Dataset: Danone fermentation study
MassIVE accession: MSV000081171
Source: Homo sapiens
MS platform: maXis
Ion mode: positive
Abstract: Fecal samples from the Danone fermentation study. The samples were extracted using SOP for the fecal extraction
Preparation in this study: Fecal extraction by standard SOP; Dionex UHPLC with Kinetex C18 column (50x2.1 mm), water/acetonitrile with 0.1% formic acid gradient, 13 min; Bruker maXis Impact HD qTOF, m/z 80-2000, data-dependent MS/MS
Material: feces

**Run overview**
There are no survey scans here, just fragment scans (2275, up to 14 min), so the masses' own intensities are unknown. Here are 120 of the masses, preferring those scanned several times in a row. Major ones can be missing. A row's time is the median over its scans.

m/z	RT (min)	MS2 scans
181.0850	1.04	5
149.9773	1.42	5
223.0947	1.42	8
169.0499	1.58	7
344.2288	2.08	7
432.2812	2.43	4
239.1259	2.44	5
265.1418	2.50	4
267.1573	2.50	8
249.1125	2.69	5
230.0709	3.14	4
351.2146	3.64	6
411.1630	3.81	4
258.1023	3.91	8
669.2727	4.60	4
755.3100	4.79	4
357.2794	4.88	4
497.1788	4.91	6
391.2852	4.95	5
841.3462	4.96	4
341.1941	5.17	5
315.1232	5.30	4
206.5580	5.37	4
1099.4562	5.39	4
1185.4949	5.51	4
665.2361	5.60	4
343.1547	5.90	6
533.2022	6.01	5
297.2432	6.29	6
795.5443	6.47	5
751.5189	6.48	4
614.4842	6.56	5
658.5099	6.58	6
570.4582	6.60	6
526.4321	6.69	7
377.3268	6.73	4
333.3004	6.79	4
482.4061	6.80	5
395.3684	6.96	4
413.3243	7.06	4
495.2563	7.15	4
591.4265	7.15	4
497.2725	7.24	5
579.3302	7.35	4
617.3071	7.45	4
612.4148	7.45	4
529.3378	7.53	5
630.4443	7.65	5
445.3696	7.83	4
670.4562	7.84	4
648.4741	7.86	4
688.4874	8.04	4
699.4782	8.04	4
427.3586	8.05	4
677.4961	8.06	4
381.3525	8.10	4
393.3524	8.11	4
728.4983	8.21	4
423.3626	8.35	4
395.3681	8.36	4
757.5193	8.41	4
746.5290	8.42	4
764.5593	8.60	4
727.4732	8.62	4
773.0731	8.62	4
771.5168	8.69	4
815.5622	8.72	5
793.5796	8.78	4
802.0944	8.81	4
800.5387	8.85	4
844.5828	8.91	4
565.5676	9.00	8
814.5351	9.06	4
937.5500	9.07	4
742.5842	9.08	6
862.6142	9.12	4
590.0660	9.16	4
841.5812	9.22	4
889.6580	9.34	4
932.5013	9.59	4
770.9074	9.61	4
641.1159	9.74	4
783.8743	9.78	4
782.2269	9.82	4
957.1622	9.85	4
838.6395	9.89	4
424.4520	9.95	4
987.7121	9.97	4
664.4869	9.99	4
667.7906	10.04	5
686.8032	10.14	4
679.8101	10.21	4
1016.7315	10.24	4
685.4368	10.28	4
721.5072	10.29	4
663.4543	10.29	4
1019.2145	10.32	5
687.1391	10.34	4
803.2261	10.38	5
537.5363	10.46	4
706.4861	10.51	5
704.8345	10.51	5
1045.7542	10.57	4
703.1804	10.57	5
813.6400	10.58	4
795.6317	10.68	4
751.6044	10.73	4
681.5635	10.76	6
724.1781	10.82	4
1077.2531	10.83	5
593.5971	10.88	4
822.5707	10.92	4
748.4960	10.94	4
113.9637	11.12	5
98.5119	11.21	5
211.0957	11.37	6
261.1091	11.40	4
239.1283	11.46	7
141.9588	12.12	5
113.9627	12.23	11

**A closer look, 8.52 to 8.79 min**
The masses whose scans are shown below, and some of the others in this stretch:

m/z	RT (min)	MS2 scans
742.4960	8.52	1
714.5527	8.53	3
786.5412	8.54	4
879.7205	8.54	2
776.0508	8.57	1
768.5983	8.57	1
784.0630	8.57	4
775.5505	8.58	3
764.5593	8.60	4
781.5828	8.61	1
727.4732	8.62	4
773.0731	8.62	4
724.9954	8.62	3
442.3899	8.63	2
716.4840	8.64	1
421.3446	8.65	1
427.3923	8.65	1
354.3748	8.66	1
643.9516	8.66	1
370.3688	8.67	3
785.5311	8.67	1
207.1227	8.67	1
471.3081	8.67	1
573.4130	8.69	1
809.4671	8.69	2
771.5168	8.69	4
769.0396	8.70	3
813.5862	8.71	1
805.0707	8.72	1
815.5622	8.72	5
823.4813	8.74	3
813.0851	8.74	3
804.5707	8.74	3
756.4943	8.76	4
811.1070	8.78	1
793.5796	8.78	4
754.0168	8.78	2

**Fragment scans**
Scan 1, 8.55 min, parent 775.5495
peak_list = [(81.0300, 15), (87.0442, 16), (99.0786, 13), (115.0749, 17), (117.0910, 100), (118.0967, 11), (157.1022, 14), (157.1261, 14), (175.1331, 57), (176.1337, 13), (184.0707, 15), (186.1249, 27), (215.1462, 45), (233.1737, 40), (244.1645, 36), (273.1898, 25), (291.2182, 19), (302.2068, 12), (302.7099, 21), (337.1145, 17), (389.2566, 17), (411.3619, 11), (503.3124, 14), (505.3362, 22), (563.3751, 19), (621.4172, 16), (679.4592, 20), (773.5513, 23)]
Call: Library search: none. No confident formula. Low-mass fragments fit 117.0910 C6H13O2+, 87.0442 C4H7O2+.

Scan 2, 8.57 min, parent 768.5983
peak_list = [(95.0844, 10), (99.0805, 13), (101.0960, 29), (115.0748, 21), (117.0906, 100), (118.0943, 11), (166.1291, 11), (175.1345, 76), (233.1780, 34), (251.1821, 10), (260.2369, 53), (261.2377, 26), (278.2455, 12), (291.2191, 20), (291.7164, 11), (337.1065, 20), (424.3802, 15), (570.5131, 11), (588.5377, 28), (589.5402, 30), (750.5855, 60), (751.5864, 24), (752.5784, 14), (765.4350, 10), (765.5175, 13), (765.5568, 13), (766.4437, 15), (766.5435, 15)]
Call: A weak lead: HexCer 38:3;O3, C44H81NO9, [M+H]+. Confidence 0.76.
Peak formulas, by exact mass:
752.5784 C44H80O9+•
750.5855 C44H80NO8+ (loss of H2O)
589.5402 C35H73O6+ (loss of C9H9NO3)
570.5131 C42H66+•
424.3802 C26H50NO3+
291.2191 C18H29NO2+•
260.2369 C18H30N+
233.1780 C15H23NO+•
175.1345 C12H17N+•
117.0906 C6H13O2+
115.0748 C6H11O2+
101.0960 C6H13O+
99.0805 C6H11O+

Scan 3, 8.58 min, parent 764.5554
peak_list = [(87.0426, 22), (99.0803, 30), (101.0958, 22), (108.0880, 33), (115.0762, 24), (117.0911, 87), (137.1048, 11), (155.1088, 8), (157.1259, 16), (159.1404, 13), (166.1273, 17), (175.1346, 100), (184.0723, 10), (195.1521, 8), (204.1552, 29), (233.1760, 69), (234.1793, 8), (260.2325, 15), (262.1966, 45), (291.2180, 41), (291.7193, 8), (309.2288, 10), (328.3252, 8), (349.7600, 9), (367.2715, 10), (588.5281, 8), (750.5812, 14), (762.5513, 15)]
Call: A weak lead: PC 36:4, C44H80NO8P, [M+H-H2O]+. A better scan would help confirm this. Confidence 0.68.
Peak formulas, by exact mass:
367.2715 C21H37NO4+•
291.2180 C18H29NO2+•
233.1760 C15H23NO+•
184.0723 C5H15NO4P+
175.1346 C12H17N+•
117.0911 C6H13O2+
101.0958 C6H13O+
99.0803 C6H11O+

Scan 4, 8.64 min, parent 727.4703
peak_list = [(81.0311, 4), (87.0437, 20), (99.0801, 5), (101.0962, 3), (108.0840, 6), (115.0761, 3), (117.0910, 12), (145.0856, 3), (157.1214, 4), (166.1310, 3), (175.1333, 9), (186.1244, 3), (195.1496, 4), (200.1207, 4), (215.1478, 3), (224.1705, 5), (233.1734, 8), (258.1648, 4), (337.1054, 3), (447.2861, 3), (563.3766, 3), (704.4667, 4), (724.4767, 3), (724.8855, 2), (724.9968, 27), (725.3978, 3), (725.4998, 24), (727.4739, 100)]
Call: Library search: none. No confident formula. Low-mass fragments fit 117.0910 C6H13O2+, 115.0761 C6H11O2+, 101.0962 C6H13O+, 87.0437 C4H7O2+.

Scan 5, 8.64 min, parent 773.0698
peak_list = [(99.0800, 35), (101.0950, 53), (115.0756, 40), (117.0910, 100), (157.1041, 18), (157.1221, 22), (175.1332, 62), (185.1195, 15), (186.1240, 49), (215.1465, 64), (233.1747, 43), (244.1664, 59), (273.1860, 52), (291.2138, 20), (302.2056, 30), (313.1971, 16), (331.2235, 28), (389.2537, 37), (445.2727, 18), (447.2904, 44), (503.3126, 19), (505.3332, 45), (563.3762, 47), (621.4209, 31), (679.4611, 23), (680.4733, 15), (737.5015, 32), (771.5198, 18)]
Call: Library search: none. No confident formula. Low-mass fragments fit 117.0910 C6H13O2+, 115.0756 C6H11O2+.

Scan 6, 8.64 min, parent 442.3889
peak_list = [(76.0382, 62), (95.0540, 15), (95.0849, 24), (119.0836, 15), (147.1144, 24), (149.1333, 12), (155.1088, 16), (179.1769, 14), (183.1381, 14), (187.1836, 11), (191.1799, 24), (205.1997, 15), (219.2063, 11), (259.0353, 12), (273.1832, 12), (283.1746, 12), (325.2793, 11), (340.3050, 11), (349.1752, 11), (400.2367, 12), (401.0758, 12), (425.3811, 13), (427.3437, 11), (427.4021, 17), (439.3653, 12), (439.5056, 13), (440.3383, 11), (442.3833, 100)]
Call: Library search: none. No confident formula. Low-mass fragments fit 95.0849 C7H11+.

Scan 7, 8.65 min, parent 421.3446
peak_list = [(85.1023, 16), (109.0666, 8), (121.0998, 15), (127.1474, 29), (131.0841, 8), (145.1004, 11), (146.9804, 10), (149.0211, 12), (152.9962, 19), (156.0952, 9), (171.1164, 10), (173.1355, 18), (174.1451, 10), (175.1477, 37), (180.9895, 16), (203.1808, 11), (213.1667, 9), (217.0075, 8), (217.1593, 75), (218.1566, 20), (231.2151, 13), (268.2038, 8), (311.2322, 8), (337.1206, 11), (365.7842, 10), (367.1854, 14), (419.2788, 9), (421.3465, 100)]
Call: Tentative composition C30H45O+. A better scan would help confirm this.

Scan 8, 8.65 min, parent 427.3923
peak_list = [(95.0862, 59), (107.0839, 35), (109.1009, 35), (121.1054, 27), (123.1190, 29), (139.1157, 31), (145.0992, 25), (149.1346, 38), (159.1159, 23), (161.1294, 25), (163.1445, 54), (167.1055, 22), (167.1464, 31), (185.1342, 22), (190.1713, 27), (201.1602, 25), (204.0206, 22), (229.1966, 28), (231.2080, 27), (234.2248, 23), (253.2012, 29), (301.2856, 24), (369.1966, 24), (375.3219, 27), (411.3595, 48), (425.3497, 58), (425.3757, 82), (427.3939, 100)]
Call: Tentative composition C30H51O+.

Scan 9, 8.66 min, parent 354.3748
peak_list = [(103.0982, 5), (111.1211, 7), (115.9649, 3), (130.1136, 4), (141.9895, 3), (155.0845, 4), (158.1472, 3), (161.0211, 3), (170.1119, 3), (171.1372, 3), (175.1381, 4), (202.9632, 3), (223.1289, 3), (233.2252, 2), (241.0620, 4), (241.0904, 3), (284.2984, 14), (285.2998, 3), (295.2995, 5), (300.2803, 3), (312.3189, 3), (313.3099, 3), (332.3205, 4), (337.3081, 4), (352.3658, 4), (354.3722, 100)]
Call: Tentative composition C23H48NO+. A better scan would help confirm this.

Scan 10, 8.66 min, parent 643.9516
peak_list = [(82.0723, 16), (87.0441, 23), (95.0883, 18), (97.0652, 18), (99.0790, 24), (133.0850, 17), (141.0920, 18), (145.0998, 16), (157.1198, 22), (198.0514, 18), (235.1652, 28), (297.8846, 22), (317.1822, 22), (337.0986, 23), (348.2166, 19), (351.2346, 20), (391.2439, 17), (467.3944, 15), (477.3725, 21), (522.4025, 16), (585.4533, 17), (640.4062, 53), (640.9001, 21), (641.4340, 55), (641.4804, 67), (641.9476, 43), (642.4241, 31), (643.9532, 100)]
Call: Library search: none. No confident formula. Low-mass fragments fit 97.0652 C6H9O+, 87.0441 C4H7O2+.

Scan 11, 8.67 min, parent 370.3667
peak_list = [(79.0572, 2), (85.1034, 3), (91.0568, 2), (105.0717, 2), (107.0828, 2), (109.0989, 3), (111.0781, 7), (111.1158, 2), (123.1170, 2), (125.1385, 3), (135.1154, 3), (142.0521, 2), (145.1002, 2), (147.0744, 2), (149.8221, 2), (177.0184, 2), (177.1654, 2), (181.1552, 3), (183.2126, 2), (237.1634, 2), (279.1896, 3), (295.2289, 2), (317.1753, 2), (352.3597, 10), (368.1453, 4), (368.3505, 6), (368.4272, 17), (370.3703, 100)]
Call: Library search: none. No confident formula. Low-mass fragments fit 145.1002 C11H13+, 123.1170 C9H15+, 111.1158 C8H15+.

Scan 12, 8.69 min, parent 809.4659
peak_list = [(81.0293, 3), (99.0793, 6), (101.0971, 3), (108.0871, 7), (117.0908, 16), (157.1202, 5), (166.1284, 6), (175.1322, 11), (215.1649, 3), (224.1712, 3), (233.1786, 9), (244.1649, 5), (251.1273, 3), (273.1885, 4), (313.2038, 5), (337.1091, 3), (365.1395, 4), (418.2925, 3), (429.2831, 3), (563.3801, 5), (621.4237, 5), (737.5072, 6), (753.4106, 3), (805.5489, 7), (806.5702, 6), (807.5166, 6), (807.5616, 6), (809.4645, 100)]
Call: Tentative composition C43H69O14+. A better scan would help confirm this.

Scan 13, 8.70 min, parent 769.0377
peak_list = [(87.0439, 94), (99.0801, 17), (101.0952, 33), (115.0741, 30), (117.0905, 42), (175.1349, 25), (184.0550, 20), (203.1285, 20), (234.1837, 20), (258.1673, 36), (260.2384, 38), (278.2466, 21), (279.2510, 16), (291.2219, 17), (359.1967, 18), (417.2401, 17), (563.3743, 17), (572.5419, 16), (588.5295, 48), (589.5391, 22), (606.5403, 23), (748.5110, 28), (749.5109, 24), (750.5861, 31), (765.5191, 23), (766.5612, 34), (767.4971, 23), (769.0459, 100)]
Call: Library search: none. No confident formula. Low-mass fragments fit 87.0439 C4H7O2+.

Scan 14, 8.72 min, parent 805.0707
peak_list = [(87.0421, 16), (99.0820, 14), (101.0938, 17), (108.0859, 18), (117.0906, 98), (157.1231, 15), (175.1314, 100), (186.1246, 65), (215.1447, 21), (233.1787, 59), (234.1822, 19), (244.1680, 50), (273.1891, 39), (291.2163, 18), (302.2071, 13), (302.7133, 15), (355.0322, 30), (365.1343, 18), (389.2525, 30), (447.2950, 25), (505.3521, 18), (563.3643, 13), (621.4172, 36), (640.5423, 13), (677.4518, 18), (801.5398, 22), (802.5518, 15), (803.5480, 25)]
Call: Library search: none. No confident formula.

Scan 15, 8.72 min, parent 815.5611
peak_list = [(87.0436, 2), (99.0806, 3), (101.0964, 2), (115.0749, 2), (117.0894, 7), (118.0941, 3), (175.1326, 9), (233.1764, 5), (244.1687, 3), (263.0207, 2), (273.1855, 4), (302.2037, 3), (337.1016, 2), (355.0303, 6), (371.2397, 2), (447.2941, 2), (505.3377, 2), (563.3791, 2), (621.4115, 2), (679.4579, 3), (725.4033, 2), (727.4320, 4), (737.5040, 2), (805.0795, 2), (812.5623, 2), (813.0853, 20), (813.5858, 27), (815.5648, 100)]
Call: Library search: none. No confident formula. Low-mass fragments fit 101.0964 C6H13O+, 99.0806 C6H11O+, 87.0436 C4H7O2+.

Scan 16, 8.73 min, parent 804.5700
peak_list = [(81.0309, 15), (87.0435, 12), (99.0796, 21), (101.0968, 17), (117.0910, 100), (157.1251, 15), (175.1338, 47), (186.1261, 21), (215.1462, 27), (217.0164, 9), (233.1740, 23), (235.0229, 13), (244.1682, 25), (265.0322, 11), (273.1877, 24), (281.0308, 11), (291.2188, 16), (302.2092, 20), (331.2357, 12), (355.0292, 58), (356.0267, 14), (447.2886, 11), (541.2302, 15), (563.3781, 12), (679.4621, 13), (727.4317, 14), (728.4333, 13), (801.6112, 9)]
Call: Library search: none. No confident formula. Low-mass fragments fit 117.0910 C6H13O2+, 101.0968 C6H13O+, 87.0435 C4H7O2+.

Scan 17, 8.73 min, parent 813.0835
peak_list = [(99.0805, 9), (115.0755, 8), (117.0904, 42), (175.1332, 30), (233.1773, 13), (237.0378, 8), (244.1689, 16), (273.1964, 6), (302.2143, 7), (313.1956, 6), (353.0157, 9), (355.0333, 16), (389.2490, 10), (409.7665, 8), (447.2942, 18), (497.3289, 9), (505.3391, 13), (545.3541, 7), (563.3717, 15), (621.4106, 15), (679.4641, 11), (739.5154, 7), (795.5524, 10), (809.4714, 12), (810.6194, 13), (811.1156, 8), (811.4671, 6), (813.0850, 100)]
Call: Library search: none. No confident formula. Low-mass fragments fit 115.0755 C6H11O2+, 99.0805 C6H11O+.

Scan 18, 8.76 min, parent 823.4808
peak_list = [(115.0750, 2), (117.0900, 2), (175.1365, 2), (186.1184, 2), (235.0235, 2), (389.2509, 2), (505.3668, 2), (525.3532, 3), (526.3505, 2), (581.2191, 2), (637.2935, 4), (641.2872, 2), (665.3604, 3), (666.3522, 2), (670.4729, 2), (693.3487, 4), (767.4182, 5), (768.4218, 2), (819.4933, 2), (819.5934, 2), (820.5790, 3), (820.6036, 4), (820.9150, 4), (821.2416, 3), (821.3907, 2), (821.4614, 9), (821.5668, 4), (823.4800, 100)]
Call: Tentative composition C42H72NaO14+. A better scan would help confirm this.

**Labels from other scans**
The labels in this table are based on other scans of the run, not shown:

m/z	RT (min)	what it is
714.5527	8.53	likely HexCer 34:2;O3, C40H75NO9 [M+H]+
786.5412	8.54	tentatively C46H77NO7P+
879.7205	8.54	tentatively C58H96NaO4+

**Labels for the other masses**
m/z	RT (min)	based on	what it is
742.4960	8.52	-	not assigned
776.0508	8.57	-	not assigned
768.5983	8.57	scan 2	tentatively HexCer 38:3;O3, C44H81NO9 [M+H]+
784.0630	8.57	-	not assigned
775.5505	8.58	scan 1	not assigned
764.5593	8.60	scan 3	tentatively PC 36:4, C44H80NO8P [M+H-H2O]+
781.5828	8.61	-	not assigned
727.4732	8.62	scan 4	not assigned
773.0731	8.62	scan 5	not assigned
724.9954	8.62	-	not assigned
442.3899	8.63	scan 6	not assigned
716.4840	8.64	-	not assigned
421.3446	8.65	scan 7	tentatively C30H45O+
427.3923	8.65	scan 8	tentatively C30H51O+
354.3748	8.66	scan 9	tentatively C23H48NO+
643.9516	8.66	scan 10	not assigned
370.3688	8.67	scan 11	not assigned
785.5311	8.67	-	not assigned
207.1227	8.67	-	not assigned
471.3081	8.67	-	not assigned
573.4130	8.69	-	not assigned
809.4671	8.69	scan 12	tentatively C43H69O14+
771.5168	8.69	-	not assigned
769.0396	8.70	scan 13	not assigned
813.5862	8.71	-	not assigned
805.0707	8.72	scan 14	not assigned
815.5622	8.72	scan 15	not assigned
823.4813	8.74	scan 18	tentatively C42H72NaO14+
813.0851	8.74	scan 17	not assigned
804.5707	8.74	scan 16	not assigned
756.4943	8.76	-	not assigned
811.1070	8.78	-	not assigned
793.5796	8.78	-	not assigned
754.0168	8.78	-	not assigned